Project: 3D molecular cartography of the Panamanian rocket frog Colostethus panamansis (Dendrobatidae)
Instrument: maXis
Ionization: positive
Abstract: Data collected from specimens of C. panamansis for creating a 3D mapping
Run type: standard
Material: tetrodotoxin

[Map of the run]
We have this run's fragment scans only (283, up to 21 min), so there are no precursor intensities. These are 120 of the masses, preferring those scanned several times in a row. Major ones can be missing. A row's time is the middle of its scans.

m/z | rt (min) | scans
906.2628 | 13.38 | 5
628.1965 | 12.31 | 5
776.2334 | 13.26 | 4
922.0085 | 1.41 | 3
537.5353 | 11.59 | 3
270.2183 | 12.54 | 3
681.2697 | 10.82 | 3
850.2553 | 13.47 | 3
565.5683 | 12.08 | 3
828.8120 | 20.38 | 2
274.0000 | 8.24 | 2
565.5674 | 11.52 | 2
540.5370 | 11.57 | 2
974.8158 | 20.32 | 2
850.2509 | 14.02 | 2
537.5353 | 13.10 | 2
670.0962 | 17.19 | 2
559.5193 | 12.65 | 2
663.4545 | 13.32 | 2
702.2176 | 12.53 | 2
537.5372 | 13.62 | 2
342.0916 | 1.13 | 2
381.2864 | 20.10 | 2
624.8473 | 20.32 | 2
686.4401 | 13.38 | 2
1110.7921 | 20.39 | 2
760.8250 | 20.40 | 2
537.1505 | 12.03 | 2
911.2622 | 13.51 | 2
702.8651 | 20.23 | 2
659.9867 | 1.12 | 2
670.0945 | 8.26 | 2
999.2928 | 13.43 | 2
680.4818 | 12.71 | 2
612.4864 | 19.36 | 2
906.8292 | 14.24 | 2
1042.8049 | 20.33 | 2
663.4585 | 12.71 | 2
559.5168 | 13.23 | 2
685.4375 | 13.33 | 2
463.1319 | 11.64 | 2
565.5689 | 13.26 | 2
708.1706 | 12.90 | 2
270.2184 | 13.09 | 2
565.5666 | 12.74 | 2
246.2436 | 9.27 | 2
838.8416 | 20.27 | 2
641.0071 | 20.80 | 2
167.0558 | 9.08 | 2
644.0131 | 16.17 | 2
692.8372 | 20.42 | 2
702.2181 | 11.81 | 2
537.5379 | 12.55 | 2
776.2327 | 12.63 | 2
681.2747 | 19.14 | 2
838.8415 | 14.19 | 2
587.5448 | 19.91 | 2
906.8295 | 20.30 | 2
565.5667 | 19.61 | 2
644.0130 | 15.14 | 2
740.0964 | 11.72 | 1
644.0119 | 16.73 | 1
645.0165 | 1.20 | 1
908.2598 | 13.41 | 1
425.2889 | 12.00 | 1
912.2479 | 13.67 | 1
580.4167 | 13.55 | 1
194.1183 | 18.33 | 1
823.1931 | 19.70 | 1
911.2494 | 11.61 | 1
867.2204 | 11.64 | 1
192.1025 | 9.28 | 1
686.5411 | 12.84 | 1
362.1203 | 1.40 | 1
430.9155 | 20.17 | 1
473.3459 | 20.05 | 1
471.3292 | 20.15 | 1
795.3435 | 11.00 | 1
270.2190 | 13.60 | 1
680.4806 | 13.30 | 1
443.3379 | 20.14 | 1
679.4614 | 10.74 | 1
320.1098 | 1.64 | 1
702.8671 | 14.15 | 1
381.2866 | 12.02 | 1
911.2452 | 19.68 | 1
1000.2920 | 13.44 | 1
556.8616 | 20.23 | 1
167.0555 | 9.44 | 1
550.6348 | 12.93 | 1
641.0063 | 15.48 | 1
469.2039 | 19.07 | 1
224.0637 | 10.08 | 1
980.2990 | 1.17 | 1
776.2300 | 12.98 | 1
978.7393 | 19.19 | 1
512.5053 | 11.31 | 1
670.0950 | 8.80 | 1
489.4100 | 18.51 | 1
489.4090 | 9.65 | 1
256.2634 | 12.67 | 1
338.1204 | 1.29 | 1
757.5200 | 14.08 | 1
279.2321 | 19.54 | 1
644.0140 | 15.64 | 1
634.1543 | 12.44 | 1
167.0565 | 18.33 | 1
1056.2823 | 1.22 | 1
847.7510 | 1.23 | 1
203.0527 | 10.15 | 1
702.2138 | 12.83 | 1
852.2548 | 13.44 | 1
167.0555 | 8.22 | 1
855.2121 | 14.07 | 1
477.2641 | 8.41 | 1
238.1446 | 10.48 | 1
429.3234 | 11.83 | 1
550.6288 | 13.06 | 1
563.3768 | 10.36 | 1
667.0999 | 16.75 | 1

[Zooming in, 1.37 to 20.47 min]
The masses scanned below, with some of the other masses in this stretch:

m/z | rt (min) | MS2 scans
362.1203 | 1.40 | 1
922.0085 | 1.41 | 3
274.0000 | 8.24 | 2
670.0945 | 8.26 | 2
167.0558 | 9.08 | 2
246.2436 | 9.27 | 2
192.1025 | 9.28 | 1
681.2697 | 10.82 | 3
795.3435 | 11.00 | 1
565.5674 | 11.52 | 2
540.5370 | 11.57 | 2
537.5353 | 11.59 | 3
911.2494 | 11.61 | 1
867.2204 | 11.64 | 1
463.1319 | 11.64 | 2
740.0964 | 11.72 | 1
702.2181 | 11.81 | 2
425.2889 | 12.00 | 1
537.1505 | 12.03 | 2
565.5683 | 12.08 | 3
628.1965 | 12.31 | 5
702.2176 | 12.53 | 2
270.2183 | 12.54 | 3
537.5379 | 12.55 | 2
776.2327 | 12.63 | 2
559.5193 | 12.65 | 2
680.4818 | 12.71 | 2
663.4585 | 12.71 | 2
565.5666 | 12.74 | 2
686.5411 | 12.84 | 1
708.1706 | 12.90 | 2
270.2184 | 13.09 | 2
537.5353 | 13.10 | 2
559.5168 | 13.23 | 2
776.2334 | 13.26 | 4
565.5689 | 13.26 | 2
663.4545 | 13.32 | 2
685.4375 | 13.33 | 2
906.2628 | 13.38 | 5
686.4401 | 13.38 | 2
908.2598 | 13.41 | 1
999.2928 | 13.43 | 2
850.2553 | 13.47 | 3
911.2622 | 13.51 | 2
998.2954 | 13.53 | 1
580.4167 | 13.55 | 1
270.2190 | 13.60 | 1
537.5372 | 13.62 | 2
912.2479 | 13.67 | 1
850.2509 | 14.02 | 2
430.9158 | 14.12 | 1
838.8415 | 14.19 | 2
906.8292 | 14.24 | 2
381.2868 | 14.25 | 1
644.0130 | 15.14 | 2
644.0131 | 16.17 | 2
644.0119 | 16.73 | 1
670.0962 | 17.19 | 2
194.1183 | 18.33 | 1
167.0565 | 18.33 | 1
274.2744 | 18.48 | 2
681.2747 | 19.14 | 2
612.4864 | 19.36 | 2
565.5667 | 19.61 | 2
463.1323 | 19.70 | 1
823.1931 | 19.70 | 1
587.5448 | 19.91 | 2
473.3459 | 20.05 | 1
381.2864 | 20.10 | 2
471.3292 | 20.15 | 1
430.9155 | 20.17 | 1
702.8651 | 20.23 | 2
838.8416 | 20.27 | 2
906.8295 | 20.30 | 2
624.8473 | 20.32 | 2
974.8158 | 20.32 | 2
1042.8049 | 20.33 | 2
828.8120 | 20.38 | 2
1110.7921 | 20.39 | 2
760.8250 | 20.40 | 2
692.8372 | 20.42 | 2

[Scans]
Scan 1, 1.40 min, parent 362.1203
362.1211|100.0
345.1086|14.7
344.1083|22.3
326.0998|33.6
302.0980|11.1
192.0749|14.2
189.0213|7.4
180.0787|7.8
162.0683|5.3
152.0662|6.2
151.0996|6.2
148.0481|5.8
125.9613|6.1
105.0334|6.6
Mass differences fit H2O to 344.1083, 2 H2O to 326.0998, C2H4O2 to 302.0980. Formula: undetermined. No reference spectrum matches.

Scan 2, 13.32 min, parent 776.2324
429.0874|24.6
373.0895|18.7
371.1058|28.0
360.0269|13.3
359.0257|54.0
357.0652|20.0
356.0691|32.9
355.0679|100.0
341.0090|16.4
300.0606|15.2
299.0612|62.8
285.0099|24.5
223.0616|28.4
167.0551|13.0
Likely siloxane background ion.

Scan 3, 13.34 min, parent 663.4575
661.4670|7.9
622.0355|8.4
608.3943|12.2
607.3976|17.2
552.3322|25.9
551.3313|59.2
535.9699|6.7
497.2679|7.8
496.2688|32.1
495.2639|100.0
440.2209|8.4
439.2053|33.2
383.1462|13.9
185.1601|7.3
[M+H]+ of C42H63O4P. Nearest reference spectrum Tris(2,4-di-tert-butylphenyl)phosphate, C(C)(C)(C)c1cc(C(C)(C)C)ccc1OP(=O)(Oc1ccc(C(C)(C)C)cc1C(C)(C)C)Oc1ccc(C(C)(C)C)cc1C(C)(C)C; the fit is partial, so an isomer is as likely.

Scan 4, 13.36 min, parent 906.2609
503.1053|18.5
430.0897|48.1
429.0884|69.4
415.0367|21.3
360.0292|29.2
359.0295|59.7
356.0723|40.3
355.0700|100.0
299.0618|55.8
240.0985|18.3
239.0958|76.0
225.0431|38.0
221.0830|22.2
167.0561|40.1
Likely siloxane background ion.

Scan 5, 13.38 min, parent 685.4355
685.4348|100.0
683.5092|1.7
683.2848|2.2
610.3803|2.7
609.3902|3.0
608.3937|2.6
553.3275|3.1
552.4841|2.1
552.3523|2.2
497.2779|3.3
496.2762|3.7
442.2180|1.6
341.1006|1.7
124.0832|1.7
Elutes with scan 3, and together they fit one molecule, C42H63O4P, as [M+H]+ there and [M+Na]+ here. The ion is then C42H63NaO4P+.

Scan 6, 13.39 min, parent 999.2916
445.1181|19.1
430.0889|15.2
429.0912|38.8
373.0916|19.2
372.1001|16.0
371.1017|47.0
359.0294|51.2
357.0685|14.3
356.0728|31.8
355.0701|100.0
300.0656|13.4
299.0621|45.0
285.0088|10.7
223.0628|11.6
Likely siloxane background ion.

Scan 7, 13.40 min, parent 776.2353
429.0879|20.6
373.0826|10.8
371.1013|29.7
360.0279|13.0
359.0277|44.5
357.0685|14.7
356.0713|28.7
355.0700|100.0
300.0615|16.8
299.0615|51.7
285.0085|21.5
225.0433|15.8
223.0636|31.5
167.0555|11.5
Likely siloxane background ion.

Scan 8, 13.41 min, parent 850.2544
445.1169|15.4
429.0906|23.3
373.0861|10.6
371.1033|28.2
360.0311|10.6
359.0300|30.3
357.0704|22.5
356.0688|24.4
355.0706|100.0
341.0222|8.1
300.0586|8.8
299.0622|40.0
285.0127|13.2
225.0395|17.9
Likely siloxane background ion.

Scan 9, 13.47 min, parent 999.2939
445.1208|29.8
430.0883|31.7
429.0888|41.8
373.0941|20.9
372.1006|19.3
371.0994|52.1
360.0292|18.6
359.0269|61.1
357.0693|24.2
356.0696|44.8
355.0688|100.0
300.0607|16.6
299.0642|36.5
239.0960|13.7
Likely siloxane background ion.

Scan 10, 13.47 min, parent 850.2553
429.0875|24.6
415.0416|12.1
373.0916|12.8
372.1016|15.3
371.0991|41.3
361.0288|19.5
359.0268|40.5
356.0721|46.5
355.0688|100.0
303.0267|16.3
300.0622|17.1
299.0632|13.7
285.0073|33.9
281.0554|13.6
Likely siloxane background ion.

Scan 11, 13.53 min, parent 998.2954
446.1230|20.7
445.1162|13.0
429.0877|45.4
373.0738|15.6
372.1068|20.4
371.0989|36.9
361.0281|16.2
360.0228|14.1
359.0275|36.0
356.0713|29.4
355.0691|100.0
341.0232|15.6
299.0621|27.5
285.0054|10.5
Likely siloxane background ion.

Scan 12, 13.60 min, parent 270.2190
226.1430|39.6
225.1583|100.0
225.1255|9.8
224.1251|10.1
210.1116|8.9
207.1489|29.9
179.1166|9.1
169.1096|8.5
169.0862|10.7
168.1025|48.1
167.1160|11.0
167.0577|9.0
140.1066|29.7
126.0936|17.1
Best ion formula, uncertain: C14H28N3O2+.

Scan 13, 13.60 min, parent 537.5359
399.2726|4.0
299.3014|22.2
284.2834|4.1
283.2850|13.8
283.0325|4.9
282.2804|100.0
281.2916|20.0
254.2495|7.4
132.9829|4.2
Likely formula C34H68N2O2 ([M+H]+, ion C34H69N2O2+).
Possible structures for C34H68N2O2 [M+H]+ (probability):
N-[2-(hexadecanoylamino)ethyl]hexadecanamide, CCCCCCCCCCCCCCCC(=O)NCCNC(=O)CCCCCCCCCCCCCCC 0.52
other 0.48

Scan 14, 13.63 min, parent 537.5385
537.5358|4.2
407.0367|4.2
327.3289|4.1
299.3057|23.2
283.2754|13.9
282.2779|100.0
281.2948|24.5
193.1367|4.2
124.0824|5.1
Likely formula C34H68N2O2 ([M+H]+, ion C34H69N2O2+). Class: Fatty Acyls.
Possible structures for C34H68N2O2 [M+H]+ (probability):
N-[2-(hexadecanoylamino)ethyl]hexadecanamide, CCCCCCCCCCCCCCCC(=O)NCCNC(=O)CCCCCCCCCCCCCCC 0.52
other 0.48

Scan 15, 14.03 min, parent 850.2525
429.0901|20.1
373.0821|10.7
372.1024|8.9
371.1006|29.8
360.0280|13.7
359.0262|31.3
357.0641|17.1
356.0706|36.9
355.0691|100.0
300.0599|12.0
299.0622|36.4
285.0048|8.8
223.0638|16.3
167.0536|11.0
Likely siloxane background ion.

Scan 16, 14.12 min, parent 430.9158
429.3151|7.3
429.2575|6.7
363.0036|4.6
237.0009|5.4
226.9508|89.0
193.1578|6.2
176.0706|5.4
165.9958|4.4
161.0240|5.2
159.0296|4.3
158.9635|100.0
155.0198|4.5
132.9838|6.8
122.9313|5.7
Likely salt cluster ion.

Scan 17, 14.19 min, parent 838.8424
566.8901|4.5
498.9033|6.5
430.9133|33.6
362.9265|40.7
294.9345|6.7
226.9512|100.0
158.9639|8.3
Likely salt cluster ion.

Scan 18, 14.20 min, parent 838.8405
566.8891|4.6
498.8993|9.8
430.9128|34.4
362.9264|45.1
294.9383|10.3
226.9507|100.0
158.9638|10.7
Likely salt cluster ion.

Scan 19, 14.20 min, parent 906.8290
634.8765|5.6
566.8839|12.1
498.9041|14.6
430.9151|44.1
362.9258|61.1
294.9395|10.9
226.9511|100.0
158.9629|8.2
Likely salt cluster ion.

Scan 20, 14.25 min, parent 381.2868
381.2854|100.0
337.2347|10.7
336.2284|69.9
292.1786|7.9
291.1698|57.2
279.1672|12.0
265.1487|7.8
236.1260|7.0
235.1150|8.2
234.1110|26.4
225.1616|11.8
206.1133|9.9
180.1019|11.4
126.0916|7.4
Mass differences fit C2H7N to 336.2284. Likely formula C20H36N4O3 ([M+H]+, ion C20H37N4O3+).

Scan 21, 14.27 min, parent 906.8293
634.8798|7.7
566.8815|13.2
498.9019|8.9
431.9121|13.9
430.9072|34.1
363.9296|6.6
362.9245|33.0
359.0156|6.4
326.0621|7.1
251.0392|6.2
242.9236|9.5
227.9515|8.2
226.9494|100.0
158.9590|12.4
Likely salt cluster ion. A better scan would help confirm this.

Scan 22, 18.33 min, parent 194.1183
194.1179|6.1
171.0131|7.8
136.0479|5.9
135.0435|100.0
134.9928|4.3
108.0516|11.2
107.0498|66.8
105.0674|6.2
Mass differences fit C3H9N to 135.0435. Ion formula C11H16NO2+; adduct and structure open. A better scan would help confirm this.
Possible structures (probability):
(4-carboxyphenyl)methyl-trimethylazanium, C[N+](C)(C)Cc1ccc(C(=O)O)cc1 as [M]+ 0.13
2-phenyl-2-(trimethylazaniumyl)acetate, C[N+](C)(C)C(C(=O)[O-])c1ccccc1 as [M+H]+ 0.03
C[N+](C)(C)CC(=O)c1ccc(O)cc1 as [M]+ (in silico) 0.03
other 0.81

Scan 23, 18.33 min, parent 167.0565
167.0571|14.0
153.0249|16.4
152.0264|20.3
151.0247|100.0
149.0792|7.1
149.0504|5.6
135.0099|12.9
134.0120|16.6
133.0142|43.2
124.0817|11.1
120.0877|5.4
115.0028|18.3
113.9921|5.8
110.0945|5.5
Likely formula C5H10O6 ([M+H]+, ion C5H11O6+). A better scan would help confirm this.

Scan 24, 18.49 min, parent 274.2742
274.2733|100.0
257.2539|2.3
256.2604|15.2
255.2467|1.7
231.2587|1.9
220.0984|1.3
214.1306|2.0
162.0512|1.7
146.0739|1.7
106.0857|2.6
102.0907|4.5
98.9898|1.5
Best ion formula, uncertain: C16H36NO2+.

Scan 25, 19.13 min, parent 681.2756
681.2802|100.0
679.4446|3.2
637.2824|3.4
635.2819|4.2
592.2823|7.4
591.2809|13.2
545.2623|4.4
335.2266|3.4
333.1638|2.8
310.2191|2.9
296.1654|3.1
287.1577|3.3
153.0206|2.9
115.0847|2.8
Mass differences fit CO2 to 637.2824. By mass alone: 115.0847 C5H11N2O+. Tentative formulas, best first: C40H37N6O5+, score 0.08. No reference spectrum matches.

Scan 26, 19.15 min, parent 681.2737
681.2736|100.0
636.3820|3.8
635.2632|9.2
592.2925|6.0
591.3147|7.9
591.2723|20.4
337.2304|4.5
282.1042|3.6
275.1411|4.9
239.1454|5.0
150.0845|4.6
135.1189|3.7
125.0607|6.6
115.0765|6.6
Mass differences fit CH2O2 to 635.2632. Best ion formula, uncertain: C31H46NaO15+.

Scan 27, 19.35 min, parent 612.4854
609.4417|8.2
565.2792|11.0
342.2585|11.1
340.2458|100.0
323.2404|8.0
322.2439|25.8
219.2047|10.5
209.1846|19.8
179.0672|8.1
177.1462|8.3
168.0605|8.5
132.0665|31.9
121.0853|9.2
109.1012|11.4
Best ion formula, uncertain: C35H66NO7+.

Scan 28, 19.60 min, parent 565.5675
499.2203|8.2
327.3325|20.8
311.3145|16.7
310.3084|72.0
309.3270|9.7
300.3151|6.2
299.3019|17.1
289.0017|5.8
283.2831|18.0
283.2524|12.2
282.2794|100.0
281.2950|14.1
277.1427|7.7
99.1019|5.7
Best ion formula, uncertain: C36H73N2O2+.
Possible structures for C36H72N2O2 [M+H]+ (probability):
N-[2-(hexadecanoylamino)ethyl]octadecanamide, CCCCCCCCCCCCCCCCCC(=O)NCCNC(=O)CCCCCCCCCCCCCCC 0.26
N-[4-(hexadecanoylamino)butyl]hexadecanamide, CCCCCCCCCCCCCCCC(=O)NCCCCNC(=O)CCCCCCCCCCCCCCC 0.06
other 0.68

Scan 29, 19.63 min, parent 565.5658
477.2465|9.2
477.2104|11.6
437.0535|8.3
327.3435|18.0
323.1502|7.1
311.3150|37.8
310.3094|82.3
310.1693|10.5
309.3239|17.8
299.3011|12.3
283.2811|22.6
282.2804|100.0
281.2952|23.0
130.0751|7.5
[M+H]+ of C36H72N2O2; a weak lead is N-[2-(hexadecanoylamino)ethyl]octadecanamide, CCCCCCCCCCCCCCCCCC(=O)NCCNC(=O)CCCCCCCCCCCCCCC or something close to it. A better scan would help confirm this.

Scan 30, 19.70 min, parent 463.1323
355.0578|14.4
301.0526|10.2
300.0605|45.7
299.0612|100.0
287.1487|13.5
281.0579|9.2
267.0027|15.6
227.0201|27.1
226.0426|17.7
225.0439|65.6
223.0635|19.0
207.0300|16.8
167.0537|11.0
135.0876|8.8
Likely siloxane background ion.

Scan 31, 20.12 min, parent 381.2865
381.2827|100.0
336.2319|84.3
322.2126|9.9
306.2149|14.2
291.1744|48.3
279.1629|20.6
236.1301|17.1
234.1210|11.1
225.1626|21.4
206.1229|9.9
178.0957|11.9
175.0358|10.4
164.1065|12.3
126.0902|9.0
Mass differences fit C3H9N to 322.2126. Likely formula C20H36N4O3 ([M+H]+, ion C20H37N4O3+). A better scan would help confirm this.

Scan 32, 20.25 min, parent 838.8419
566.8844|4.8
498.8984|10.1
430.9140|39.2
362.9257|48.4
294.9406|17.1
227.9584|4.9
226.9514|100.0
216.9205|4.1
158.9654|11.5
Likely salt cluster ion.

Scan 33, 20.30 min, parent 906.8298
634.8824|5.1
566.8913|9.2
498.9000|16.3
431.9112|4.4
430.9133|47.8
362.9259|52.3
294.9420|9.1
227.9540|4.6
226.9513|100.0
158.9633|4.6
Likely salt cluster ion.

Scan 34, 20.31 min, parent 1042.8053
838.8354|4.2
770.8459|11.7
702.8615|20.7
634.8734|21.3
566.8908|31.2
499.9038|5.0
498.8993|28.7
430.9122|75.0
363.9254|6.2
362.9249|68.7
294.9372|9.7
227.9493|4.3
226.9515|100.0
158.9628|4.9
Likely salt cluster ion.

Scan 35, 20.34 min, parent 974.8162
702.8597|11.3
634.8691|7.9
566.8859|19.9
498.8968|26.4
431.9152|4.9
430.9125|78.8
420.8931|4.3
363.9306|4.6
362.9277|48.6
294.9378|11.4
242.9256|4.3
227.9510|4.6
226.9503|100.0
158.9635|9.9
Likely salt cluster ion.

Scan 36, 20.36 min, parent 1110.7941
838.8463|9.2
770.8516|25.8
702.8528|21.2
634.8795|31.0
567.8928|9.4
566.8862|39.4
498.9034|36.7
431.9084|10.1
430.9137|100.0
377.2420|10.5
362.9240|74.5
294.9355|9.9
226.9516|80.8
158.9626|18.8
Likely salt cluster ion.

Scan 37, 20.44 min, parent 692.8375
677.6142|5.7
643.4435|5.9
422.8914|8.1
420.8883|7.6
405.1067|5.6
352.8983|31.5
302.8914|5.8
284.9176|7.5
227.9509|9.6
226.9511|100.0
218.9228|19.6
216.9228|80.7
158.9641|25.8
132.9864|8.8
Likely inorganic or metal-containing ion.

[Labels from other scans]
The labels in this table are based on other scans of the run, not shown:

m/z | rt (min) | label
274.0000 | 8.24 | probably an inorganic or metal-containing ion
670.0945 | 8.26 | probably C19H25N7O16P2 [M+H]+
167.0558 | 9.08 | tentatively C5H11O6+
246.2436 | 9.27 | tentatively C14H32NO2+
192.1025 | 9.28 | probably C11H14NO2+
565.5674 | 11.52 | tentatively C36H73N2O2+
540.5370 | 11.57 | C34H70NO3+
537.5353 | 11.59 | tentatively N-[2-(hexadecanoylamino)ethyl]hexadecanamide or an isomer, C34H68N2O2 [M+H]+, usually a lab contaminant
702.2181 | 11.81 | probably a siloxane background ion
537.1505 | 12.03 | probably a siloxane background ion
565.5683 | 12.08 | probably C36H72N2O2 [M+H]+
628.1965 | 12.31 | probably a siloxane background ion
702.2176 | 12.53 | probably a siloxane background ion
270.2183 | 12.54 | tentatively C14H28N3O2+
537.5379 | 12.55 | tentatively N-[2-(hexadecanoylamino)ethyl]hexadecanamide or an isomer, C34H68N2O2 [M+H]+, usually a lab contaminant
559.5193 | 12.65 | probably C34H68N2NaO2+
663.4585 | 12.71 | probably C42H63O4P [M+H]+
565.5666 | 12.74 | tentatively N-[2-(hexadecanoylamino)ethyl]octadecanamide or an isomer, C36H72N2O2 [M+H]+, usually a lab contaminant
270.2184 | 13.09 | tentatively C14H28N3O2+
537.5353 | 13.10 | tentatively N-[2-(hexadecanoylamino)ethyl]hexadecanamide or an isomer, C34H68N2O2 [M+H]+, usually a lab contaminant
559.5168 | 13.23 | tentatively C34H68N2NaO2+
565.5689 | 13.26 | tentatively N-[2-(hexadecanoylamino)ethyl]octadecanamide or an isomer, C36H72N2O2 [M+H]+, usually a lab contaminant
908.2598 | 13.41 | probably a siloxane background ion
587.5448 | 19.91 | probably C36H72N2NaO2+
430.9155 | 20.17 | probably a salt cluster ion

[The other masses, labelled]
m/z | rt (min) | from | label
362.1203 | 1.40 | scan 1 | unlabelled
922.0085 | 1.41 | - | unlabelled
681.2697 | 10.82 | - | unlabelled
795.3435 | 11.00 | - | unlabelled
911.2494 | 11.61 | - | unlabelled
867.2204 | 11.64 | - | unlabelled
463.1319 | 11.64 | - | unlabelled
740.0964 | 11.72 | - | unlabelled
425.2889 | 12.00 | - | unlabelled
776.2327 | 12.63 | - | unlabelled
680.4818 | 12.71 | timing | probably [M+NH4]+ of the molecule that gives 663.4585 (C42H63O4P)
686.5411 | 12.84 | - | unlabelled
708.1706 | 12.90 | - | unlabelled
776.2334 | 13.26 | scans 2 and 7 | probably a siloxane background ion
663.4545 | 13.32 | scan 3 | tentatively Tris(2,4-di-tert-butylphenyl)phosphate or an isomer, C42H63O4P [M+H]+, usually a lab contaminant
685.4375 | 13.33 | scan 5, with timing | probably [M+Na]+ of the molecule that gives 663.4545 (tentatively Tris(2,4-di-tert-butylphenyl)phosphate or an isomer), usually a lab contaminant
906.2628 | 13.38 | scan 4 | probably a siloxane background ion
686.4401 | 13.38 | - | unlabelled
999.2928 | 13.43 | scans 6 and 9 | probably a siloxane background ion
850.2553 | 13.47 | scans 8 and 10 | probably a siloxane background ion
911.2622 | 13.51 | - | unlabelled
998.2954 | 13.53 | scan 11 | probably a siloxane background ion
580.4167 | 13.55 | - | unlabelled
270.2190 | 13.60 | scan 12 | tentatively C14H28N3O2+
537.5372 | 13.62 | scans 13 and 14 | probably C34H68N2O2 [M+H]+
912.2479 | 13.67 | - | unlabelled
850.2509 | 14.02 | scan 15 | probably a siloxane background ion
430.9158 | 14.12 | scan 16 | probably a salt cluster ion
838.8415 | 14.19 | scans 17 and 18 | probably a salt cluster ion
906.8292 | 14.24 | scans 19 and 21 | probably a salt cluster ion
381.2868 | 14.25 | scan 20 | probably C20H36N4O3 [M+H]+
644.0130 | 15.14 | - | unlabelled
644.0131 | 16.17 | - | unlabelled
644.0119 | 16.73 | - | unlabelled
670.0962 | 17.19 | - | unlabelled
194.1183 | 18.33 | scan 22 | probably C11H16NO2+
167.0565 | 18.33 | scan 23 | probably C5H10O6 [M+H]+
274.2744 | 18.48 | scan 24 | tentatively C16H36NO2+
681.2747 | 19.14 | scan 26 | tentatively C31H46NaO15+
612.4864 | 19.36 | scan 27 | tentatively C35H66NO7+
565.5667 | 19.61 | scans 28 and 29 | tentatively N-[2-(hexadecanoylamino)ethyl]octadecanamide or an isomer, C36H72N2O2 [M+H]+, usually a lab contaminant
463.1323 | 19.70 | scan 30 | probably a siloxane background ion
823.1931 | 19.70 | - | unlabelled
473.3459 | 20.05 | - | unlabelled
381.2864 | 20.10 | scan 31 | probably C20H36N4O3 [M+H]+
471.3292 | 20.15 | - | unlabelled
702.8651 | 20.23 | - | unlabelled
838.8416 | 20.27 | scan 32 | probably a salt cluster ion
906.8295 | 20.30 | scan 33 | probably a salt cluster ion
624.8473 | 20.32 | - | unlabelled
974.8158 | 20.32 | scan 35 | probably a salt cluster ion
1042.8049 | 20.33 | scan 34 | probably a salt cluster ion
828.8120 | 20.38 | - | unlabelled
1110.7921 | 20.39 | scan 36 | probably a salt cluster ion
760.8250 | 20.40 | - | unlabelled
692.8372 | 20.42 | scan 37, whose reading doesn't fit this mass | unlabelled

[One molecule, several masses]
- At 12.71 min, 2 masses probably come from one molecule, C42H63O4P: 663.4585 [M+H]+ and 680.4818 [M+NH4]+.
- At 13.32 min, 2 masses probably come from one molecule, tentatively Tris(2,4-di-tert-butylphenyl)phosphate or an isomer (C42H63O4P), usually a lab contaminant: 663.4545 [M+H]+ and 685.4375 [M+Na]+.